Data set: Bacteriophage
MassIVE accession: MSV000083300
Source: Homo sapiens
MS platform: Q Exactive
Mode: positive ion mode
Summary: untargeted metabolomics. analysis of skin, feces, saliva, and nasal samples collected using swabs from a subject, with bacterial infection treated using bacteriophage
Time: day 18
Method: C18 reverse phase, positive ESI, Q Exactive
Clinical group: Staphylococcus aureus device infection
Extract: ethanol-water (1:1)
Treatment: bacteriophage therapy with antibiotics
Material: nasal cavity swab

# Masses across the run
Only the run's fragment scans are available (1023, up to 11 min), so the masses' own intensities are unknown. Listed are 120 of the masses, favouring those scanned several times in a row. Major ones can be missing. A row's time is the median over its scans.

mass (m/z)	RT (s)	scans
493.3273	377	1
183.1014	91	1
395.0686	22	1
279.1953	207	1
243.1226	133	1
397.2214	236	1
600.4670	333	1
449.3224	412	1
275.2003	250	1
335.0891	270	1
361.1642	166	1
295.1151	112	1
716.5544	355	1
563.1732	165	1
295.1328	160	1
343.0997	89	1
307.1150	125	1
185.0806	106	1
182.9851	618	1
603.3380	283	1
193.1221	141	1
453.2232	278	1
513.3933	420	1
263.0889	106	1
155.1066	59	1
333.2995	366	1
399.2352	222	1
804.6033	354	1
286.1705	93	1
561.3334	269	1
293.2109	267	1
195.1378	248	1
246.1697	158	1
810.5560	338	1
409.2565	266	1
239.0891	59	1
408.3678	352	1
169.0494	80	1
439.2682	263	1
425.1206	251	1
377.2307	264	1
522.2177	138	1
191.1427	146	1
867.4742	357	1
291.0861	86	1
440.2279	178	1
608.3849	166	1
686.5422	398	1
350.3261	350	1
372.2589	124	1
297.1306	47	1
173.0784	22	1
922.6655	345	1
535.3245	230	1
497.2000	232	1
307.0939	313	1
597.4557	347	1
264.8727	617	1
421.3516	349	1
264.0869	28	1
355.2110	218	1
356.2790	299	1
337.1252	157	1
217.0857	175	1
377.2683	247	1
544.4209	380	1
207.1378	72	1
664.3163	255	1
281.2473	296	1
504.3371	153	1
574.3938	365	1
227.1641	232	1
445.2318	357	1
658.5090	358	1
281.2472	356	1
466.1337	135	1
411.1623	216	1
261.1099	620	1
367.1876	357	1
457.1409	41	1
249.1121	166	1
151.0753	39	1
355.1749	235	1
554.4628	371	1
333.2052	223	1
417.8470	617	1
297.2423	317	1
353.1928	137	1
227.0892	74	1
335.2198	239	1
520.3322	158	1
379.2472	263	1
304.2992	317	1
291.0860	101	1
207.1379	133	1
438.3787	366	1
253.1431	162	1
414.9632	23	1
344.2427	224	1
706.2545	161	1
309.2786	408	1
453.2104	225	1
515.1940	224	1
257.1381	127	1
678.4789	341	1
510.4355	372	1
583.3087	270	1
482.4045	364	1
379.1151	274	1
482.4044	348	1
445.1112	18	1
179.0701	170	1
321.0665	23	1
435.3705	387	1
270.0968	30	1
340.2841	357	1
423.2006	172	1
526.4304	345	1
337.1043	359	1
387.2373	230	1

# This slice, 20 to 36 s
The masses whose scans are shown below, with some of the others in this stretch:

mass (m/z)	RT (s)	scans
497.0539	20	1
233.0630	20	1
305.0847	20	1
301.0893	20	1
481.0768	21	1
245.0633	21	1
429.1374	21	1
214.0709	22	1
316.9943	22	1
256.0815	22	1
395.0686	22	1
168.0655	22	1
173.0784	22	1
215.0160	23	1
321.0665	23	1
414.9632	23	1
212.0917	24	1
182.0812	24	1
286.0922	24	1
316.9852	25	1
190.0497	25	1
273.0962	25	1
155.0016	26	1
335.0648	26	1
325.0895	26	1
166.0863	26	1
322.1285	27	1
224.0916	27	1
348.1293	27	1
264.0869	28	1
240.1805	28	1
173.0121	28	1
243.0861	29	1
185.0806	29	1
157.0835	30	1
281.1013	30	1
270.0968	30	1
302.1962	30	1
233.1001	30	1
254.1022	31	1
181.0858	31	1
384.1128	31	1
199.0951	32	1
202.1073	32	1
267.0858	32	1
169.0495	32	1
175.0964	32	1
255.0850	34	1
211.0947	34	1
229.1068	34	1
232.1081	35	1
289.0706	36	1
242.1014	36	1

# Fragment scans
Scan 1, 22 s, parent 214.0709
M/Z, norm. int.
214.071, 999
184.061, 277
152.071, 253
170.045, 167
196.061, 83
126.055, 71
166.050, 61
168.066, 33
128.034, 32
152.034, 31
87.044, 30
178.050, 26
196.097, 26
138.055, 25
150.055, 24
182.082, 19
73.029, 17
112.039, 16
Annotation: The ion is C9H12NO5+.
Fragment ions: 214.071: C9H12NO5+ precursor; 196.061: C9H10NO4+ loss of H2O; 184.061: C8H10NO4+ loss of CH2O; 178.050: C9H8NO3+ loss of 2 H2O; 170.045: C7H8NO4+ loss of C2H4O; 168.066: C8H10NO3+ loss of CH2O2; 166.050: C8H8NO3+ loss of CH4O2; 152.071: C8H10NO2+ loss of CH2O3; 152.034: C7H6NO3+ loss of C2H6O2; 150.055: C8H8NO2+ loss of CH2O2 + H2O; 138.055: C7H8NO2+ loss of C2H4O3; 128.034: C5H6NO3+ loss of C4H6O2; 126.055: C6H8NO2+ loss of C3H4O3; 112.039: C5H6NO2+; 87.044: C4H7O2+; 73.029: C3H5O2+

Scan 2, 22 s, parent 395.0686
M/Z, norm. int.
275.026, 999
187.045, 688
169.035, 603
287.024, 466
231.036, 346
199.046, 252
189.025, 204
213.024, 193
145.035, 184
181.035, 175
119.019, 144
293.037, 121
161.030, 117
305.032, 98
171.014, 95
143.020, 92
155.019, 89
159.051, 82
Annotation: Candidate ion formulas, none certain: C12H19N4O7S2+, score 0.29; C11H15N4O12+, score 0.14.

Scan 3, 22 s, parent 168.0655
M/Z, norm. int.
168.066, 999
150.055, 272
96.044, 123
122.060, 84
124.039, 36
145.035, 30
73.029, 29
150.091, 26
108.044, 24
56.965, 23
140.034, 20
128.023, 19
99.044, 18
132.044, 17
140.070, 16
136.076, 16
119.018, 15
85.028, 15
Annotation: The ion is C8H10NO3+.
Fragment ions: 168.066: C8H10NO3+ precursor; 150.055: C8H8NO2+ loss of H2O; 140.070: C7H10NO2+ loss of CO; 140.034: C6H6NO3+ loss of C2H4; 132.044: C8H6NO+ loss of 2 H2O; 124.039: C6H6NO2+ loss of C2H4O; 122.060: C7H8NO+ loss of CH2O2; 108.044: C6H6NO+ loss of C2H4O2; 99.044: C5H7O2+ loss of C3H3NO; 96.044: C5H6NO+ loss of C3H4O2; 85.028: C4H5O2+ loss of C4H5NO; 73.029: C3H5O2+ loss of C5H5NO

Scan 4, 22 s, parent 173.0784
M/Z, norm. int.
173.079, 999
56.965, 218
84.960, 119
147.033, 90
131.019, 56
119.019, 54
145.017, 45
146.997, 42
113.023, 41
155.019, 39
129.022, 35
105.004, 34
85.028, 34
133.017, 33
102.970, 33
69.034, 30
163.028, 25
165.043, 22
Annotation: Tentative composition C6H14NaO4+.

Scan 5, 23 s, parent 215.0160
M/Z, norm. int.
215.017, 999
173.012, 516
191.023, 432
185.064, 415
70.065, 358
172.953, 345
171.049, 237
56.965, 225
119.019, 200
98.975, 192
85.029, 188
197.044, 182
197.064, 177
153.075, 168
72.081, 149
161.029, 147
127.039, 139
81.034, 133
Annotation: By mass alone: 85.029 C4H5O2+.

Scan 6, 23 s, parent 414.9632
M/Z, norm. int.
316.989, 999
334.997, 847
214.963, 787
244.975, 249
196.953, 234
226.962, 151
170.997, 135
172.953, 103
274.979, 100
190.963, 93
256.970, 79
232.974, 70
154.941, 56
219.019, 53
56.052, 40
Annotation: Likely inorganic or metal-containing ion.

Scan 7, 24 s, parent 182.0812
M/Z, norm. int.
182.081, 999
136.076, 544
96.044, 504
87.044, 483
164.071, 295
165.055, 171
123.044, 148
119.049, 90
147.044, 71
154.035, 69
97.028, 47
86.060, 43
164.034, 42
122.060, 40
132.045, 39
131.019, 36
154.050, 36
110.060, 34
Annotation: The ion is C9H12NO3+.
Fragment ions: 182.081: C9H12NO3+ precursor; 165.055: C9H9O3+ loss of NH3; 164.071: C9H10NO2+ loss of H2O; 154.050: C7H8NO3+ loss of C2H4; 147.044: C9H7O2+ loss of H2O + NH3; 136.076: C8H10NO+ loss of CH2O2; 132.045: C8H6NO+; 123.044: C7H7O2+ loss of C2H5NO; 122.060: C7H8NO+ loss of C2H4O2; 119.049: C8H7O+ loss of CH5NO2; 110.060: C6H8NO+ loss of C3H4O2; 97.028: C5H5O2+ loss of C4H7NO; 96.044: C5H6NO+ loss of C4H6O2; 87.044: C4H7O2+ loss of C5H5NO; 86.060: C4H8NO+ loss of C5H4O2

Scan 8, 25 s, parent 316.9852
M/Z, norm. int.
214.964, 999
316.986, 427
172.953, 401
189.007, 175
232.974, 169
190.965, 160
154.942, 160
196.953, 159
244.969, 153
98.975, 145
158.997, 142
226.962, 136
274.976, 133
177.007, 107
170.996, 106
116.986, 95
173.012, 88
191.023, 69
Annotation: Likely inorganic or metal-containing ion.

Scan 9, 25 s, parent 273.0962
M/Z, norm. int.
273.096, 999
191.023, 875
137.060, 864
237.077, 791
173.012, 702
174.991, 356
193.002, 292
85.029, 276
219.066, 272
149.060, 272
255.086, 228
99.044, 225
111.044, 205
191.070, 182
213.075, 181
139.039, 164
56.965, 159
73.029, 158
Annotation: Likely calcium adduct ion: CaC6H21N2O7+.

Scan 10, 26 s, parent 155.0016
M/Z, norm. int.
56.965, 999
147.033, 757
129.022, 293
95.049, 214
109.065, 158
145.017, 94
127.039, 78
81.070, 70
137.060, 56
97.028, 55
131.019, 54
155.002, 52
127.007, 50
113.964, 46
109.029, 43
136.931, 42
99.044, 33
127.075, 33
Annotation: Likely calcium adduct ion: CaC5H7O3+.

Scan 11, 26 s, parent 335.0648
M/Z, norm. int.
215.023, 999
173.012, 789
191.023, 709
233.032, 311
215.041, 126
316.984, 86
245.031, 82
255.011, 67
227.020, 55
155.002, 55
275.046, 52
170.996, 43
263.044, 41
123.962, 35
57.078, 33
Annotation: Candidate ion formulas, none certain: C10H15N4O7S+, score 0.09. Neutral losses: C6H10O5 to 173.012.

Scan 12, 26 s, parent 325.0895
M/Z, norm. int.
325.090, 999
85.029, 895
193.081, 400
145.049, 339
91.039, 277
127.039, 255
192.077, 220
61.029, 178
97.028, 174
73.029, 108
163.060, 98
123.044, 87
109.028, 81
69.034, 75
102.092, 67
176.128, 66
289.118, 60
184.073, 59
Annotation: By mass alone: 163.060 C6H11O5+, 145.049 C6H9O4+, 127.039 C6H7O3+, 123.044 C7H7O2+, 109.028 C6H5O2+, 102.092 C5H12NO+, 97.028 C5H5O2+, 91.039 C3H7O3+, 85.029 C4H5O2+, 73.029 C3H5O2+, 69.034 C4H5O+, 61.029 C2H5O2+.

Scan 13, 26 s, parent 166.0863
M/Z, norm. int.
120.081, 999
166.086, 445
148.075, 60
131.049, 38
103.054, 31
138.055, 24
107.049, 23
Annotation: Putatively Phenylalanine (C9H11NO2, [M+H]+): NC(Cc1ccccc1)C(=O)O Stereochemistry is not determined. Class: Organic acids and derivatives > Carboxylic acids and derivatives.
Fragment ions: 166.086: C9H12NO2+ precursor; 131.049: C9H7O+ loss of H2O + NH3; 120.081: C8H10N+ loss of CH2O2; 107.049: C7H7O+ loss of C2H5NO; 103.054: C8H7+ loss of CH5NO2

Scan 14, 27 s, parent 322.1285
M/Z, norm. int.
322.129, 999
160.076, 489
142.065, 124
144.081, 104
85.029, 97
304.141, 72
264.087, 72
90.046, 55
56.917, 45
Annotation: Ion C16H20NO6+, likely [M+H]+ of C16H19NO6; structure open.
Structure candidates for C16H19NO6 [M+H]+, most likely first: OCC1OC(OCc2ccc3cccnc3c2)C(O)C(O)C1O (in silico) (10%); not listed (90%)
Fragment ions: 322.129: C16H20NO6+ precursor; 264.087: C13H14NO5+ loss of C3H6O; 160.076: C10H10NO+; 144.081: C10H10N+; 142.065: C10H8N+; 90.046: C7H6+•; 85.029: C4H5O2+

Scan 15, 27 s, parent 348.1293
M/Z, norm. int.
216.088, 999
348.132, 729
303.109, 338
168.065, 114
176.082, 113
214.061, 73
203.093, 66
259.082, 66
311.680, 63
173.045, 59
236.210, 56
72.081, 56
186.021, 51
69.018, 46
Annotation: Tentatively Kinetin Riboside, OCC1OC(n2cnc3c(NCc4ccco4)ncnc32)C(O)C1O (C15H17N5O5, [M+H]+).
Structure candidates for C15H17N5O5 [M+H]+, most likely first: Kinetin Riboside, OCC1OC(n2cnc3c(NCc4ccco4)ncnc32)C(O)C1O (66%); not listed (34%)
Fragment ions: 348.132: C15H18N5O5+ precursor; 303.109: C14H15N4O4+ loss of CH3NO; 259.082: C12H11N4O3+ loss of C3H7NO2; 216.088: C10H10N5O+; 214.061: C11H8N3O2+; 203.093: C10H11N4O+; 176.082: C9H10N3O+; 173.045: C8H5N4O+; 168.065: C8H10NO3+; 72.081: C4H10N+

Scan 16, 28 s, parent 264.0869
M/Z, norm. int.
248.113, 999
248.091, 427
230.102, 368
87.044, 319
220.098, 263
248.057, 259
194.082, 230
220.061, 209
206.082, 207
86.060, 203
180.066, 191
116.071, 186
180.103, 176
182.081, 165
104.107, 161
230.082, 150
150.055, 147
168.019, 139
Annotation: Neutral losses: CO2 to 220.098. By mass alone: 116.071 C5H10NO2+, 87.044 C4H7O2+, 86.060 C4H8NO+.

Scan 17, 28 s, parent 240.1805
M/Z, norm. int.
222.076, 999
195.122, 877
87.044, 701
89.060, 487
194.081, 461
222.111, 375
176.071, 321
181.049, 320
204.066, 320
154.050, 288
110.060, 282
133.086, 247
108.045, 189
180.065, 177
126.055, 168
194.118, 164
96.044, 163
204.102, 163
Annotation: Tentative composition C10H26NO5+.

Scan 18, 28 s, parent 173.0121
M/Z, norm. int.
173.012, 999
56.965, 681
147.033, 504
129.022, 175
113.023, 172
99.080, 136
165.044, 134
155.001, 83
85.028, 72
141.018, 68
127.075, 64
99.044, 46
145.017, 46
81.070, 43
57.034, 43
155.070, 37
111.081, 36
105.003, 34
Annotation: Likely calcium adduct ion: CaC5H9O4+.

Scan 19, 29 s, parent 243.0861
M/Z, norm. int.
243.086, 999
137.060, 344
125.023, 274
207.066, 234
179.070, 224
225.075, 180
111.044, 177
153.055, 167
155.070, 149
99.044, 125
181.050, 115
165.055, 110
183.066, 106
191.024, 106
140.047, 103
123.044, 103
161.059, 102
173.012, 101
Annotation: Neutral losses: H2O to 225.075, 2 H2O to 207.066, CH2O2 + H2O to 179.070, C5H8O4 to 111.044. By mass alone: 155.070 C8H11O3+, 153.055 C8H9O3+, 137.060 C8H9O2+, 125.023 C6H5O3+, 111.044 C6H7O2+, 99.044 C5H7O2+.

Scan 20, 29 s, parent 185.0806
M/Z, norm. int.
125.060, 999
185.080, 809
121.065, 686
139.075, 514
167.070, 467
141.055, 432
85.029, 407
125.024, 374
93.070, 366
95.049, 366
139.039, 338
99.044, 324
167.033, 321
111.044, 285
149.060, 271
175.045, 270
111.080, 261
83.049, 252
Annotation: Level 4: C9H12O4 | [M+H]+.
Fragment ions: 185.080: C9H13O4+ precursor; 167.070: C9H11O3+ loss of H2O; 149.060: C9H9O2+ loss of 2 H2O; 141.055: C7H9O3+ loss of C2H4O; 139.075: C8H11O2+ loss of CH2O2; 139.039: C7H7O3+ loss of C2H6O; 125.060: C7H9O2+ loss of C2H4O2; 125.024: C6H5O3+ loss of C3H8O; 121.065: C8H9O+ loss of CH2O2 + H2O; 111.080: C7H11O+ loss of C2H2O3; 111.044: C6H7O2+ loss of C3H6O2; 99.044: C5H7O2+ loss of C4H6O2; 95.049: C6H7O+ loss of C3H6O3; 93.070: C7H9+ loss of C2H4O4; 85.029: C4H5O2+; 83.049: C5H7O+

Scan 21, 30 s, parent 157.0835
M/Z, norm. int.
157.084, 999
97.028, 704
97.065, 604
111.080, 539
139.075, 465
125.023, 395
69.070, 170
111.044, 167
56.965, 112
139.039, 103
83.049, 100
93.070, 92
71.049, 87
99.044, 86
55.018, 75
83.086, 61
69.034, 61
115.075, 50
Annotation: By mass alone: 115.075 C6H11O2+, 111.044 C6H7O2+, 99.044 C5H7O2+, 97.028 C5H5O2+, 83.049 C5H7O+.

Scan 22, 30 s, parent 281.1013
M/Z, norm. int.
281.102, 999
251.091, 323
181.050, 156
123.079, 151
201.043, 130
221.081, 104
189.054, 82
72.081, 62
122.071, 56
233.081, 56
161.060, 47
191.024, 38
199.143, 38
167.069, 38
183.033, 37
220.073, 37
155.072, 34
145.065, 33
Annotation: Tentative composition C14H17O6+. Another ion of the same compound would help confirm this.
Fragment ions: 281.102: C14H17O6+ precursor; 251.091: C13H15O5+ loss of CH2O; 233.081: C13H13O4+ loss of CH4O2; 221.081: C12H13O4+ loss of C2H4O2; 220.073: C12H12O4+•; 189.054: C11H9O3+ loss of C3H8O3; 181.050: C9H9O4+; 161.060: C10H9O2+; 145.065: C10H9O+

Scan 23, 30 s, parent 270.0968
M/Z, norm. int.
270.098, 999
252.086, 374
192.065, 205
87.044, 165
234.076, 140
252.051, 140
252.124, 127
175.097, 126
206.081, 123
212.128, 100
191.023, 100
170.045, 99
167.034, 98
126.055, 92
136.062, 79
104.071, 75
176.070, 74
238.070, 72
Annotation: Tentative composition C12H16NO6+.
Fragment ions: 270.098: C12H16NO6+ precursor; 238.070: C11H12NO5+ loss of CH4O; 234.076: C12H12NO4+ loss of 2 H2O; 206.081: C11H12NO3+ loss of CH2O2 + H2O; 192.065: C10H10NO3+ loss of C2H6O3; 176.070: C10H10NO2+ loss of C2H6O4; 170.045: C7H8NO4+; 167.034: C8H7O4+; 126.055: C6H8NO2+; 104.071: C4H10NO2+; 87.044: C4H7O2+

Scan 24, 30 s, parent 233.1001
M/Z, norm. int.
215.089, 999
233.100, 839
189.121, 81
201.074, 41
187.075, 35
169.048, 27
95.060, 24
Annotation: Tentative composition C8H18NaO6+. This scan alone may not settle the call.
Fragment ions: 233.100: C8H18NaO6+ precursor; 215.089: C8H16NaO5+ loss of H2O; 201.074: C7H14NaO5+ loss of CH4O

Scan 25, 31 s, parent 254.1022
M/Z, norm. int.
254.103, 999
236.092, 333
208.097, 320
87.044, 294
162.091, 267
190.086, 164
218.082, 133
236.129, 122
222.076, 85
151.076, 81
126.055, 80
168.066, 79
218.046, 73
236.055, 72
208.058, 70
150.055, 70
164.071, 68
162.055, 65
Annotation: The ion is C12H16NO5+.
Structure candidates for C12H15NO5 [M+H]+, most likely first: O=C(O)CCCN1C(=O)C2C3CCC(O3)C2C1=O (11%); not listed (89%)
Fragment ions: 254.103: C12H16NO5+ precursor; 236.092: C12H14NO4+ loss of H2O; 222.076: C11H12NO4+ loss of CH4O; 218.082: C12H12NO3+ loss of 2 H2O; 208.097: C11H14NO3+ loss of CH2O2; 190.086: C11H12NO2+ loss of CH2O2 + H2O; 168.066: C8H10NO3+ loss of C4H6O2; 164.071: C9H10NO2+ loss of C3H6O3; 162.091: C10H12NO+ loss of C2H4O4; 162.055: C9H8NO2+ loss of C3H8O3; 151.076: C9H11O2+; 150.055: C8H8NO2+; 126.055: C6H8NO2+; 87.044: C4H7O2+

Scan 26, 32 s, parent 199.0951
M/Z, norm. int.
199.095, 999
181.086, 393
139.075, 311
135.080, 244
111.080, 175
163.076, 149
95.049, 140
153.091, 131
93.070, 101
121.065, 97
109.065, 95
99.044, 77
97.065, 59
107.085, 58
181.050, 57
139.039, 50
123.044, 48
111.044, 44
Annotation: Neutral losses: H2O to 181.086, CH2O2 to 153.091. By mass alone: 139.075 C8H11O2+, 139.039 C7H7O3+, 135.080 C9H11O+, 123.044 C7H7O2+, 121.065 C8H9O+, 111.080 C7H11O+, 111.044 C6H7O2+, 109.065 C7H9O+, 107.085 C8H11+, 99.044 C5H7O2+, 97.065 C6H9O+, 95.049 C6H7O+, 93.070 C7H9+.

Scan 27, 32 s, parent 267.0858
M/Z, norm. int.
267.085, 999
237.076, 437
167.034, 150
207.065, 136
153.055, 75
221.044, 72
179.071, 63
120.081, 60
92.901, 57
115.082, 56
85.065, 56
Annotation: Likely calcium adduct ion: CaC7H19N2O6+.

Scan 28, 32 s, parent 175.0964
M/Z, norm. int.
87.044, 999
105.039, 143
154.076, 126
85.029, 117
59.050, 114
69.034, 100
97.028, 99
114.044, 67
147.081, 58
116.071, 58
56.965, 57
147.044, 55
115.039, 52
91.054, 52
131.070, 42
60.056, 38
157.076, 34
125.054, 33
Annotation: Ion C8H15O4+, likely [M+H]+ of C8H14O4; structure open.
Fragment ions: 131.070: C6H11O3+ loss of C2H4O; 115.039: C5H7O3+ loss of C3H8O; 97.028: C5H5O2+; 91.054: C7H7+; 87.044: C4H7O2+ loss of C4H8O2; 85.029: C4H5O2+ loss of C4H10O2; 69.034: C4H5O+; 59.050: C3H7O+

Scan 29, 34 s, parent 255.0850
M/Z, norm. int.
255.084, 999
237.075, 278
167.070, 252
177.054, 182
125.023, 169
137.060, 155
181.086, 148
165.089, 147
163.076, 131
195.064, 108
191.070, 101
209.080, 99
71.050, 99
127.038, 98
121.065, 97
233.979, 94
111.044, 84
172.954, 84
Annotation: Tentative composition C11H12N4NaO2+. Another ion of the same compound would help confirm this.
Fragment ions: 255.084: C11H12N4NaO2+ precursor; 237.075: C11H10N4NaO+ loss of H2O; 209.080: C10H10N4Na+ loss of CH2O2; 195.064: C9H8N4Na+ loss of C2H4O2; 167.070: C10H10NNa+•; 165.089: C8H11N3O+•; 137.060: C8H9O2+; 127.038: C4H5N3O2+•; 125.023: C7H4NNa+•; 121.065: C8H9O+; 111.044: C6H7O2+; 71.050: C4H7O+

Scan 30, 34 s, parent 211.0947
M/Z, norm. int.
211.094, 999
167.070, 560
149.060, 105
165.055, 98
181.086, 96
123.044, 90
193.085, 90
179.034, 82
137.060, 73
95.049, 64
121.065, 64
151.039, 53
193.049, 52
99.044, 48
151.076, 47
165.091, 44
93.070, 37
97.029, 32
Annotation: Tentative composition C9H16NaO4+. This scan alone may not settle the call.

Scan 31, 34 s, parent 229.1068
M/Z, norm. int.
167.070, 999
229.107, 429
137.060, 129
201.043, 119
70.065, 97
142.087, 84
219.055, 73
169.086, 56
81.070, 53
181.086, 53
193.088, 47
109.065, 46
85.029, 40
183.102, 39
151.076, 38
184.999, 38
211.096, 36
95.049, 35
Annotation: Ion C11H17O5+, likely [M+H]+ of C11H16O5; structure open.
Fragment ions: 229.107: C11H17O5+ precursor; 181.086: C10H13O3+ loss of CH4O2; 169.086: C9H13O3+ loss of C2H4O2; 167.070: C9H11O3+ loss of C2H6O2; 137.060: C8H9O2+ loss of C3H8O3; 109.065: C7H9O+; 81.070: C6H9+

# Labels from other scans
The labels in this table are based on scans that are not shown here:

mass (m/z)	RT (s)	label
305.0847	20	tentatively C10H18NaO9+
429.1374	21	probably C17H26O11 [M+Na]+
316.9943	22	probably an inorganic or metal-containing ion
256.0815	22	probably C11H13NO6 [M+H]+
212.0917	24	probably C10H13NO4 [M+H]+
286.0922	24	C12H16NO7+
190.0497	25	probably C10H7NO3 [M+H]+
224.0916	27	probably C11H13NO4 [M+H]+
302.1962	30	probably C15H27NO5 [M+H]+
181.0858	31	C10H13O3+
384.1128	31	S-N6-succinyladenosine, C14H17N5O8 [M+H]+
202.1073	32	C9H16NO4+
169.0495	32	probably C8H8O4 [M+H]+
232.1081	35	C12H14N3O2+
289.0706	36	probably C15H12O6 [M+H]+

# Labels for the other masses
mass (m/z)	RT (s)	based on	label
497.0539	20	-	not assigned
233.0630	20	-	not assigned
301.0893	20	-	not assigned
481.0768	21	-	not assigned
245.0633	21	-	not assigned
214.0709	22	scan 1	C9H12NO5+
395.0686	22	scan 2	not assigned
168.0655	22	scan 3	C8H10NO3+
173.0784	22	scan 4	tentatively C6H14NaO4+
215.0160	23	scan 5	not assigned
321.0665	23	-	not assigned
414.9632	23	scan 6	probably an inorganic or metal-containing ion
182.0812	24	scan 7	C9H12NO3+
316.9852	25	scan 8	probably an inorganic or metal-containing ion
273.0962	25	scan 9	probably a calcium adduct ion
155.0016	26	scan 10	probably a calcium adduct ion
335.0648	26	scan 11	not assigned
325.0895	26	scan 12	not assigned
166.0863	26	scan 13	putatively Phenylalanine, C9H11NO2 [M+H]+
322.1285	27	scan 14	probably C16H19NO6 [M+H]+
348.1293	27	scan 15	tentatively Kinetin Riboside, C15H17N5O5 [M+H]+
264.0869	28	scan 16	not assigned
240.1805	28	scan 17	tentatively C10H26NO5+
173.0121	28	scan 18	probably a calcium adduct ion
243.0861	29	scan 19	not assigned
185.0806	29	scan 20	probably C9H12O4 [M+H]+
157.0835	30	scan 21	not assigned
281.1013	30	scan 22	tentatively C14H17O6+
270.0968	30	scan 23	tentatively C12H16NO6+
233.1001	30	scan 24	tentatively C8H18NaO6+
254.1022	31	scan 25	C12H16NO5+
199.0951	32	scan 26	not assigned
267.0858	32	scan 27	probably a calcium adduct ion
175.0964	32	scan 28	probably C8H14O4 [M+H]+
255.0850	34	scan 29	tentatively C11H12N4NaO2+
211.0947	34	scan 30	tentatively C9H16NaO4+
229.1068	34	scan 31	probably C11H16O5 [M+H]+
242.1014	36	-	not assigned